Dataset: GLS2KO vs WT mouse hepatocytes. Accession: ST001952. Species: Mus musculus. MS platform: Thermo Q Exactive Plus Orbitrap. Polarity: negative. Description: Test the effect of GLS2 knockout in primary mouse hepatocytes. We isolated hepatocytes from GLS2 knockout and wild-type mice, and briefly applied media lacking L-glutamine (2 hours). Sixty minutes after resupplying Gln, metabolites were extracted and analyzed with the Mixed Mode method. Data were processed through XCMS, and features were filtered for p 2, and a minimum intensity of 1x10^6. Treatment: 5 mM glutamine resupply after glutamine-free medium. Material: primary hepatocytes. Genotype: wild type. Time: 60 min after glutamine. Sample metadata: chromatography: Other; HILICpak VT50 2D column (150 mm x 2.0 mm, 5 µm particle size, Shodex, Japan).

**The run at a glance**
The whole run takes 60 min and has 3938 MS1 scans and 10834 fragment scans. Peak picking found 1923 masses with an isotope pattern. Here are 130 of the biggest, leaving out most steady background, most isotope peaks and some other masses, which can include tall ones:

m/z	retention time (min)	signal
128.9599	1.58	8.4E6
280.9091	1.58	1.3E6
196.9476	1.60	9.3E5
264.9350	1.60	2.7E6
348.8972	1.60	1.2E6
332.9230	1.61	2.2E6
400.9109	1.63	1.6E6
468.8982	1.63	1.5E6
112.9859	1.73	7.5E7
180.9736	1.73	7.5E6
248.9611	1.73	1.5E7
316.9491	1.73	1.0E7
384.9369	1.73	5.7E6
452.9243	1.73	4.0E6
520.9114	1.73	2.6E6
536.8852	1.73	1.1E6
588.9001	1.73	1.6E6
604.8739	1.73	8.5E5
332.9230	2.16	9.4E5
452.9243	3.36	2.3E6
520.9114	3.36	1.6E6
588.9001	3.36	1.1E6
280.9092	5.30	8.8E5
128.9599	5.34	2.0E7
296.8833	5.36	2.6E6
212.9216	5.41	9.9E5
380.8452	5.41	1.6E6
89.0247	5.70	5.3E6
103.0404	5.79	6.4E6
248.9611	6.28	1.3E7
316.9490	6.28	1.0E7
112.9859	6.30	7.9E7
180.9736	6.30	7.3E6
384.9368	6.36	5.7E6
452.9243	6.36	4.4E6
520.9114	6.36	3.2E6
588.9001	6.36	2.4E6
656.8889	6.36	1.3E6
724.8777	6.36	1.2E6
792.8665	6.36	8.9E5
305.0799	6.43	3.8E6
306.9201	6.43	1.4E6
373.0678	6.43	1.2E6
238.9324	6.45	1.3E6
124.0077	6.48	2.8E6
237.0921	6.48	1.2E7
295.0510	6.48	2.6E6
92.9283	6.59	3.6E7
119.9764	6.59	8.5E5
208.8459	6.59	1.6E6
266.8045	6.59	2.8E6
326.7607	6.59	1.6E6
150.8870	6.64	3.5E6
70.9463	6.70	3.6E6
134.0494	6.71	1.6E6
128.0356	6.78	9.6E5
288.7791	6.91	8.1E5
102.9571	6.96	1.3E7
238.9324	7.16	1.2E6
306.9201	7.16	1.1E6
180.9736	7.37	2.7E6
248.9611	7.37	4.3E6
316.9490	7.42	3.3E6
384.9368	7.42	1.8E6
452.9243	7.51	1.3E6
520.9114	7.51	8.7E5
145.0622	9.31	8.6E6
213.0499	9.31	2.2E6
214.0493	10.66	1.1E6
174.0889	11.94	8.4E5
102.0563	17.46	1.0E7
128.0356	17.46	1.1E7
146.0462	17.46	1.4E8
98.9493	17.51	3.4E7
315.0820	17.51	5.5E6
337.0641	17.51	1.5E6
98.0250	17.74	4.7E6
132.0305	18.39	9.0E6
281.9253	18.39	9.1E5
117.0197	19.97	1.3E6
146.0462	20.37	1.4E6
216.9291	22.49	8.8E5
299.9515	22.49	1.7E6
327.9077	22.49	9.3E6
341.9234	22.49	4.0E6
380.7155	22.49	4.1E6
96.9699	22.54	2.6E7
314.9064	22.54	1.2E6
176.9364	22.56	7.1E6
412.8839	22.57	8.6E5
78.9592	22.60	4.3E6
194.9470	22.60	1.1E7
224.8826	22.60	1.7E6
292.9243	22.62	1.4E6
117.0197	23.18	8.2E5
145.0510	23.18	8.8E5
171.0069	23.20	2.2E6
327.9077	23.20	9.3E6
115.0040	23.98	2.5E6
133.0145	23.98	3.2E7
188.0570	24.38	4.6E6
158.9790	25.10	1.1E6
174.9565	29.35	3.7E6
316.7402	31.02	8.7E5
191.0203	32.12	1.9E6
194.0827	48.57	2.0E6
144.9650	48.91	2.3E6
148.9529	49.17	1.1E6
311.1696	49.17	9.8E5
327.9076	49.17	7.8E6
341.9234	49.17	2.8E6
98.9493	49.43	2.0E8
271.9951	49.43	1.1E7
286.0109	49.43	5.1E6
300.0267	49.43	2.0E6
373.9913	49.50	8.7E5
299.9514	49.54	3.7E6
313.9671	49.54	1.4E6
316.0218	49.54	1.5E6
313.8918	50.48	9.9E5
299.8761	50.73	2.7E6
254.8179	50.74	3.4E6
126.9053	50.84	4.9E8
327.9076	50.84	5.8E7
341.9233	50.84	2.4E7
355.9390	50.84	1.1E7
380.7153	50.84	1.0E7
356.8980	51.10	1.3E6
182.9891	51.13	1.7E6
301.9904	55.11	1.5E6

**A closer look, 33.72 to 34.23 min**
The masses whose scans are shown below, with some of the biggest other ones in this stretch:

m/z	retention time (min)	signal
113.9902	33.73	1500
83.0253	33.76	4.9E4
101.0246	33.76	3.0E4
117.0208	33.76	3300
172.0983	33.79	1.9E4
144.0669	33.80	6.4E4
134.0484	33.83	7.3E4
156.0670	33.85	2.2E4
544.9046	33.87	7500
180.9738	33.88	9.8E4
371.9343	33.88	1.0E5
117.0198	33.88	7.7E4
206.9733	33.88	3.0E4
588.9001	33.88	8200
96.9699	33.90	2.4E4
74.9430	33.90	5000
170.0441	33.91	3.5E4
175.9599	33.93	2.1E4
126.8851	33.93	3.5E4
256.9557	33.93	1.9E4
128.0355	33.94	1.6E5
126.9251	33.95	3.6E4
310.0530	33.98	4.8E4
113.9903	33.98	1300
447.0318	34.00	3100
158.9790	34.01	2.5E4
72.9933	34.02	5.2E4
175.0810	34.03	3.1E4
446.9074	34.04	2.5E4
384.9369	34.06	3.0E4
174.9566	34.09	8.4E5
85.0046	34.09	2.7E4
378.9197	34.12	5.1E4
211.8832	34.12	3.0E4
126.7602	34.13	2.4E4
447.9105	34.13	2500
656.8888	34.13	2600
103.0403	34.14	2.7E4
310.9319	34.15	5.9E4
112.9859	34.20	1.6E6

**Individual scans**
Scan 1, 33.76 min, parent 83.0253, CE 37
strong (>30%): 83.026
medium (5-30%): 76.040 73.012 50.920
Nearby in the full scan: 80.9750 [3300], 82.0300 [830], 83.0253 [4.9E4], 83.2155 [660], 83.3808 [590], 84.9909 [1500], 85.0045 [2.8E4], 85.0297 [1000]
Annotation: Ion formula C3H3N2O-; adduct and structure open.

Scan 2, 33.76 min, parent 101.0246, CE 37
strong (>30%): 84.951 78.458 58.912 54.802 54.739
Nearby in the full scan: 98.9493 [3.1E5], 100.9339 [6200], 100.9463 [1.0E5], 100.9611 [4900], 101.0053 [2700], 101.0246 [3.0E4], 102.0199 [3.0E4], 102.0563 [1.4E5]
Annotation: Ion formula probably C4H5O3-. This ion alone may not settle the call. The spectrum may be mixed.

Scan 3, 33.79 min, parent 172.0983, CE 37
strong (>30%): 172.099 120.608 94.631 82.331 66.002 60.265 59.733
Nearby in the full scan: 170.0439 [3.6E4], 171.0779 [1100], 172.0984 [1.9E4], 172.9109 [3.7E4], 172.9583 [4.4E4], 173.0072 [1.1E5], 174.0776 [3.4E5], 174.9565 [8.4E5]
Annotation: Ion formula C8H14NO3-; adduct and structure open. A better scan would help confirm this. Some main peaks are unassigned, so the spectrum may be mixed.

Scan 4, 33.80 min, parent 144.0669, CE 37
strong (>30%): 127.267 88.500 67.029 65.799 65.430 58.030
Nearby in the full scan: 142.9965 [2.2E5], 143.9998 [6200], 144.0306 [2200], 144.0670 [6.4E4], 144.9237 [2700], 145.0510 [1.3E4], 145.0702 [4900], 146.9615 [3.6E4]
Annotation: Ion formula C6H10NO3-; adduct and structure open. A better scan would help confirm this. Some main peaks are unassigned, so the spectrum may be mixed.

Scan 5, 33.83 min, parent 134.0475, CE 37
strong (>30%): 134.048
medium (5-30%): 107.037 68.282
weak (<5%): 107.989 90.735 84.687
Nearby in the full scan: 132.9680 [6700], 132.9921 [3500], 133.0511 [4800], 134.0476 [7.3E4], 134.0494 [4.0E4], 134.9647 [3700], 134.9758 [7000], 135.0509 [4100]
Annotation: C5H4N5-; most likely C5H5N5 as [M-H]-. No structure assigned. A better scan would help confirm this. Estimated probability 0.91.
Annotated peaks:
m/z 134.048 C5H4N5- (precursor)
m/z 107.037 C4H3N4- loss of HCN
Candidates for C5H5N5 [M-H]-, with the chance of each:
Adenine, Nc1nc[nH]c2ncnc1-2: 0.45
1H-Pyrazolo[3,4-d]pyrimidin-4-amine, Nc1ncnc2[nH]ncc12: 0.12
none of these: 0.43

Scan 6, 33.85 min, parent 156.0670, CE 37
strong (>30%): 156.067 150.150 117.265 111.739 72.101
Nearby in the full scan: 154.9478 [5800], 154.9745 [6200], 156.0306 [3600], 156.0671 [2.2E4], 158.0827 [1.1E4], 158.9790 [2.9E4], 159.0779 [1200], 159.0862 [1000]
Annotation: Ion formula C7H10NO3-; adduct and structure open. This ion alone may not settle the call. Some main peaks are unassigned, so the spectrum may be mixed.

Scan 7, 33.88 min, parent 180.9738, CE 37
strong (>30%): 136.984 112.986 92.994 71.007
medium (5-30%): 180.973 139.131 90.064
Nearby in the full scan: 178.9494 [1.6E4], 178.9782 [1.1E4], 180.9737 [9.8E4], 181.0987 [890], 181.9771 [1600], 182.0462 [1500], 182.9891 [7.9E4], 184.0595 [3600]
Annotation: Reads as inorganic or metal-containing ion. Estimated probability 0.80.

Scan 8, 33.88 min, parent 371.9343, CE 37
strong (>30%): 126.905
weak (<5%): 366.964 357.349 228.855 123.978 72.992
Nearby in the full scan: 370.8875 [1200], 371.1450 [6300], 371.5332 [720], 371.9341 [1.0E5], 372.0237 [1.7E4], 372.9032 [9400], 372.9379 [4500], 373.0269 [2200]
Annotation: Reads as inorganic or metal-containing ion. Estimated probability 0.65.

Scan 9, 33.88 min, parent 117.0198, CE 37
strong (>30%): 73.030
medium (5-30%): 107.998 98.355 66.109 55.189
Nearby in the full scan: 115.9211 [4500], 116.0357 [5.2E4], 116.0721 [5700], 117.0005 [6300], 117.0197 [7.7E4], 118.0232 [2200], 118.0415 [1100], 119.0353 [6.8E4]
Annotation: Ion formula C4H5O4-; adduct and structure open. A better scan would help confirm this. Estimated probability 0.98.
Annotated peaks:
m/z 73.030 C3H5O2- loss of CO2

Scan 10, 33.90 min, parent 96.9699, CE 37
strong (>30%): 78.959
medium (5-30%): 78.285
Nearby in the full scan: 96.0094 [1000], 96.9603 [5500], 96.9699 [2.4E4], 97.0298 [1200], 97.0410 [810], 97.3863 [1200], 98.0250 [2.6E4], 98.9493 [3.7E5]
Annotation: Ion formula probably CH2ClO3-. A better scan would help confirm this. Estimated probability 0.87.
Annotated peaks:
m/z 78.959 CClO2- loss of H2O
Candidates for CH3ClO3 [M-H]-, with the chance of each:
chloromethanetriol, OC(O)(O)Cl: 0.23
none of these: 0.77

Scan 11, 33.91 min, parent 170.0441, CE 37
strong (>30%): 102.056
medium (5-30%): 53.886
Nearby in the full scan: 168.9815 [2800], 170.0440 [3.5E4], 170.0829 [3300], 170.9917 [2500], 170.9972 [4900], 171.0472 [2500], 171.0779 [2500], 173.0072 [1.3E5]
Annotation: Ion formula probably C5H9NNaO4-. This ion alone may not settle the call. Estimated probability 0.90.
Annotated peaks:
m/z 102.056 C4H8NO2- loss of CHNaO2

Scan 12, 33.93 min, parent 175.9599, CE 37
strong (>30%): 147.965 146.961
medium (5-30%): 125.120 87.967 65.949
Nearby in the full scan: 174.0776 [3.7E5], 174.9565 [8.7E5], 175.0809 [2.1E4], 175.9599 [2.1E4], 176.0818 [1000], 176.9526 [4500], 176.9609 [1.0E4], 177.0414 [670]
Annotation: Reads as inorganic or metal-containing ion. Estimated probability 0.65.

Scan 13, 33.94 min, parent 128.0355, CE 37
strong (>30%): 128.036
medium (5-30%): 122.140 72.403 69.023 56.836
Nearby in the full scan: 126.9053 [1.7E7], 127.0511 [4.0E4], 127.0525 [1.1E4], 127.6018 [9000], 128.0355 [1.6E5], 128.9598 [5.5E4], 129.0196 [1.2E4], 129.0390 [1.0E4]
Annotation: Ion formula probably C5H6NO3-. A better scan would help confirm this.

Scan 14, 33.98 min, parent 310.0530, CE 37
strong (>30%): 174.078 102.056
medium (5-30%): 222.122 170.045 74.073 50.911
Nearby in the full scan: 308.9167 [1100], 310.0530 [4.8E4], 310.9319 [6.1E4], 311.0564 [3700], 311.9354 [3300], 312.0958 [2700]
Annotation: Not annotated.

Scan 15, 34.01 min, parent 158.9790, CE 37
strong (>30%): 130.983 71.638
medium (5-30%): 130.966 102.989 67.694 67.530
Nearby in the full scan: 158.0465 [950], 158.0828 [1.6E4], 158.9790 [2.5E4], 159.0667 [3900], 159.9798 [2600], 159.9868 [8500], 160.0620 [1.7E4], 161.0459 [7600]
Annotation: Reads as magnesium adduct ion (MgC3H3O6-). A better scan would help confirm this. Estimated probability 0.84.

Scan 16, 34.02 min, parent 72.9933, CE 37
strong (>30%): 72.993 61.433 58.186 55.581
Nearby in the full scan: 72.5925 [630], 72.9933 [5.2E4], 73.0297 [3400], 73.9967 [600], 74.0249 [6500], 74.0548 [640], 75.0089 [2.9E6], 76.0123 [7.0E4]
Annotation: Ion formula C2HO3-; adduct and structure open. May be an in-source fragment.

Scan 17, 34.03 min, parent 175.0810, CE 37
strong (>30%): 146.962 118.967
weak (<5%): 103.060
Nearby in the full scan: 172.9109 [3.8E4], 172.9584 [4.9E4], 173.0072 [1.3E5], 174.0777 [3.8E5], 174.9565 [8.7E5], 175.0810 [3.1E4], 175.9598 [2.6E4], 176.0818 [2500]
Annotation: Ion formula C7H12NO4-; adduct and structure open. The selected precursor is its M+1 isotope peak. The spectrum may be mixed.

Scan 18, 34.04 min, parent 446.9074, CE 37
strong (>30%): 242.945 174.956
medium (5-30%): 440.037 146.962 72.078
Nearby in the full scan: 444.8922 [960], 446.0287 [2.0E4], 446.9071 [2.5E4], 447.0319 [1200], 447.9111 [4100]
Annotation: Reads as inorganic or metal-containing ion. A better scan would help confirm this. Estimated probability 0.78.

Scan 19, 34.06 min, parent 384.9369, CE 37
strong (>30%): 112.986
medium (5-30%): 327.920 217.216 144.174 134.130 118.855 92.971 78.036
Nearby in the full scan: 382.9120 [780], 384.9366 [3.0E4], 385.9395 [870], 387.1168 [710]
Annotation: Reads as inorganic or metal-containing ion. Estimated probability 0.65.

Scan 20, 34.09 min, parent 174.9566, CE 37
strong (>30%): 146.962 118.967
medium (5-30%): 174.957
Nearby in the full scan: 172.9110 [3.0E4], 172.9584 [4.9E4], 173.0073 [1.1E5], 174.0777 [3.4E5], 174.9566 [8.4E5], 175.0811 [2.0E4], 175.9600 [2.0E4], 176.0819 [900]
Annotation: Reads as inorganic or metal-containing ion. Estimated probability 0.80.

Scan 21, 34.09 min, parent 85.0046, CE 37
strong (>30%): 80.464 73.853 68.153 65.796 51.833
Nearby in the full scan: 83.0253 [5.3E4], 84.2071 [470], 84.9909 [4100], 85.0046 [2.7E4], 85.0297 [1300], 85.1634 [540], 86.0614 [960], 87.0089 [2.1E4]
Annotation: Ion formula C2HN2O2-; adduct and structure open. A better scan would help confirm this. Some main peaks are unassigned, so the spectrum may be mixed.

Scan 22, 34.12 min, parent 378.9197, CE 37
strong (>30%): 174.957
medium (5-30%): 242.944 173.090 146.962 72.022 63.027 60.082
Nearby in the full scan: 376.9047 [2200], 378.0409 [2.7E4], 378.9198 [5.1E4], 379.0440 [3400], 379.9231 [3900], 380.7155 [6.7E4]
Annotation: Reads as inorganic or metal-containing ion. Estimated probability 0.80.

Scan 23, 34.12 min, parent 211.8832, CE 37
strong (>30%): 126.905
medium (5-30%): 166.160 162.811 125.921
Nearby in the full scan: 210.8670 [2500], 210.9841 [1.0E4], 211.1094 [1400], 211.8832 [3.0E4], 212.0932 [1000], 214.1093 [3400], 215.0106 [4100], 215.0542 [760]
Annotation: Reads as inorganic or metal-containing ion. Estimated probability 0.65.

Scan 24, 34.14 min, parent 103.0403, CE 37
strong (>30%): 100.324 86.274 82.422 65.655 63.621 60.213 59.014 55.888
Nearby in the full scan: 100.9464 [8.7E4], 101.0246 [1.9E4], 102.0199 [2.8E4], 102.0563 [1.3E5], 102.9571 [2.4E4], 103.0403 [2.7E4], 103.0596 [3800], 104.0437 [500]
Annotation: Ion formula C4H7O3-; adduct and structure open. A better scan would help confirm this. Some main peaks are unassigned, so the spectrum may be mixed. The spectrum may be mixed.

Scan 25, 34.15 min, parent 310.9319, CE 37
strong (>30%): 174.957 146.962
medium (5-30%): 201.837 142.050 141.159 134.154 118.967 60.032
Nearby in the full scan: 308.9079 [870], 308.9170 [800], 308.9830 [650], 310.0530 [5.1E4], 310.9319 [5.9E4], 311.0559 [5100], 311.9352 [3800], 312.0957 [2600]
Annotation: Reads as inorganic or metal-containing ion. Estimated probability 0.80.

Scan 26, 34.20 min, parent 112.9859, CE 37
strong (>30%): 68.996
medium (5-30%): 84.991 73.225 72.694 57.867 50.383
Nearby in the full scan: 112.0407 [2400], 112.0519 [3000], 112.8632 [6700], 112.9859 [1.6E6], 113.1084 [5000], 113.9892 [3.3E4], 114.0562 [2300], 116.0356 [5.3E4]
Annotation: [M-H]- of C2HF3O2; a weak lead is Trifluoroacetic acid, O=C(O)C(F)(F)F or something close to it. Estimated probability 0.52.
Annotated peaks:
m/z 84.991 CF3O- loss of CO
m/z 68.996 CF3- loss of CO2
Candidates for C2HF3O2 [M-H]-, with the chance of each:
Trifluoroacetic acid, O=C(O)C(F)(F)F: 0.48
none of these: 0.52

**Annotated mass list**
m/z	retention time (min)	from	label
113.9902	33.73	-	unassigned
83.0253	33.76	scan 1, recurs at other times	probably C3H3N2O- (perhaps background, or a peak's tail)
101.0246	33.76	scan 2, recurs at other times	tentatively C4H5O3- (the spectrum may be mixed) (perhaps background, or a peak's tail)
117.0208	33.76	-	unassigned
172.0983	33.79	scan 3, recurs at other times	probably C8H14NO3- (the spectrum may be mixed) (perhaps background, or a peak's tail)
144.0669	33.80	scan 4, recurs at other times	probably C6H10NO3- (the spectrum may be mixed) (perhaps background, or a peak's tail)
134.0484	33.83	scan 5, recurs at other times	probably C5H5N5 [M-H]- (perhaps background, or a peak's tail)
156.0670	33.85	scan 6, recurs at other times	probably C7H10NO3- (the spectrum may be mixed) (perhaps background, or a peak's tail)
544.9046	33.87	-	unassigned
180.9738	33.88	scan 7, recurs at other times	probably an inorganic or metal-containing ion (perhaps background, or a peak's tail)
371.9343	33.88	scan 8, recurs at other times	probably an inorganic or metal-containing ion (perhaps background, or a peak's tail)
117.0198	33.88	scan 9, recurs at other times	probably C4H5O4- (perhaps background, or a peak's tail)
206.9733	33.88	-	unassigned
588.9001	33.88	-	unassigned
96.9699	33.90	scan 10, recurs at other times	tentatively CH2ClO3- (perhaps background, or a peak's tail)
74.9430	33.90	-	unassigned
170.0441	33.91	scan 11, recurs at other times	tentatively C5H9NNaO4- (perhaps background, or a peak's tail)
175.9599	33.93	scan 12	probably an inorganic or metal-containing ion
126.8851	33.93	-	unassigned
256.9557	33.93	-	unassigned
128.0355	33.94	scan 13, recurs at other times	tentatively C5H6NO3- (perhaps background, or a peak's tail)
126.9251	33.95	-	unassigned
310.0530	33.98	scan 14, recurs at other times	unassigned (perhaps background, or a peak's tail)
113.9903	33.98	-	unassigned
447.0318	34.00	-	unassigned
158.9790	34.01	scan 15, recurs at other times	probably a magnesium adduct ion (perhaps background, or a peak's tail)
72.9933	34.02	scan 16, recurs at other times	probably C2HO3- (perhaps background, or a peak's tail)
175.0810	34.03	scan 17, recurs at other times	perhaps an isotope peak of C7H12NO4- (perhaps background, or a peak's tail)
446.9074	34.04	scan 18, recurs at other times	probably an inorganic or metal-containing ion (perhaps background, or a peak's tail)
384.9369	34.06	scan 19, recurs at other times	probably an inorganic or metal-containing ion (perhaps background, or a peak's tail)
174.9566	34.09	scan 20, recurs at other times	probably an inorganic or metal-containing ion (perhaps background, or a peak's tail)
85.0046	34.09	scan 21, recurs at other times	probably C2HN2O2- (the spectrum may be mixed) (perhaps background, or a peak's tail)
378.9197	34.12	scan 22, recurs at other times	probably an inorganic or metal-containing ion (perhaps background, or a peak's tail)
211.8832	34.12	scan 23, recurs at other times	probably an inorganic or metal-containing ion (perhaps background, or a peak's tail)
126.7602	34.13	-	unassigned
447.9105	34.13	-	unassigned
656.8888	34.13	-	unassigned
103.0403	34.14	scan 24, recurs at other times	probably C4H7O3- (the spectrum may be mixed) (perhaps background, or a peak's tail)
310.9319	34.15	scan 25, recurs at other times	probably an inorganic or metal-containing ion (perhaps background, or a peak's tail)
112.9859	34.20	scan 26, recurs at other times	tentatively Trifluoroacetic acid or an isomer, C2HF3O2 [M-H]-, usually a lab contaminant (perhaps background, or a peak's tail)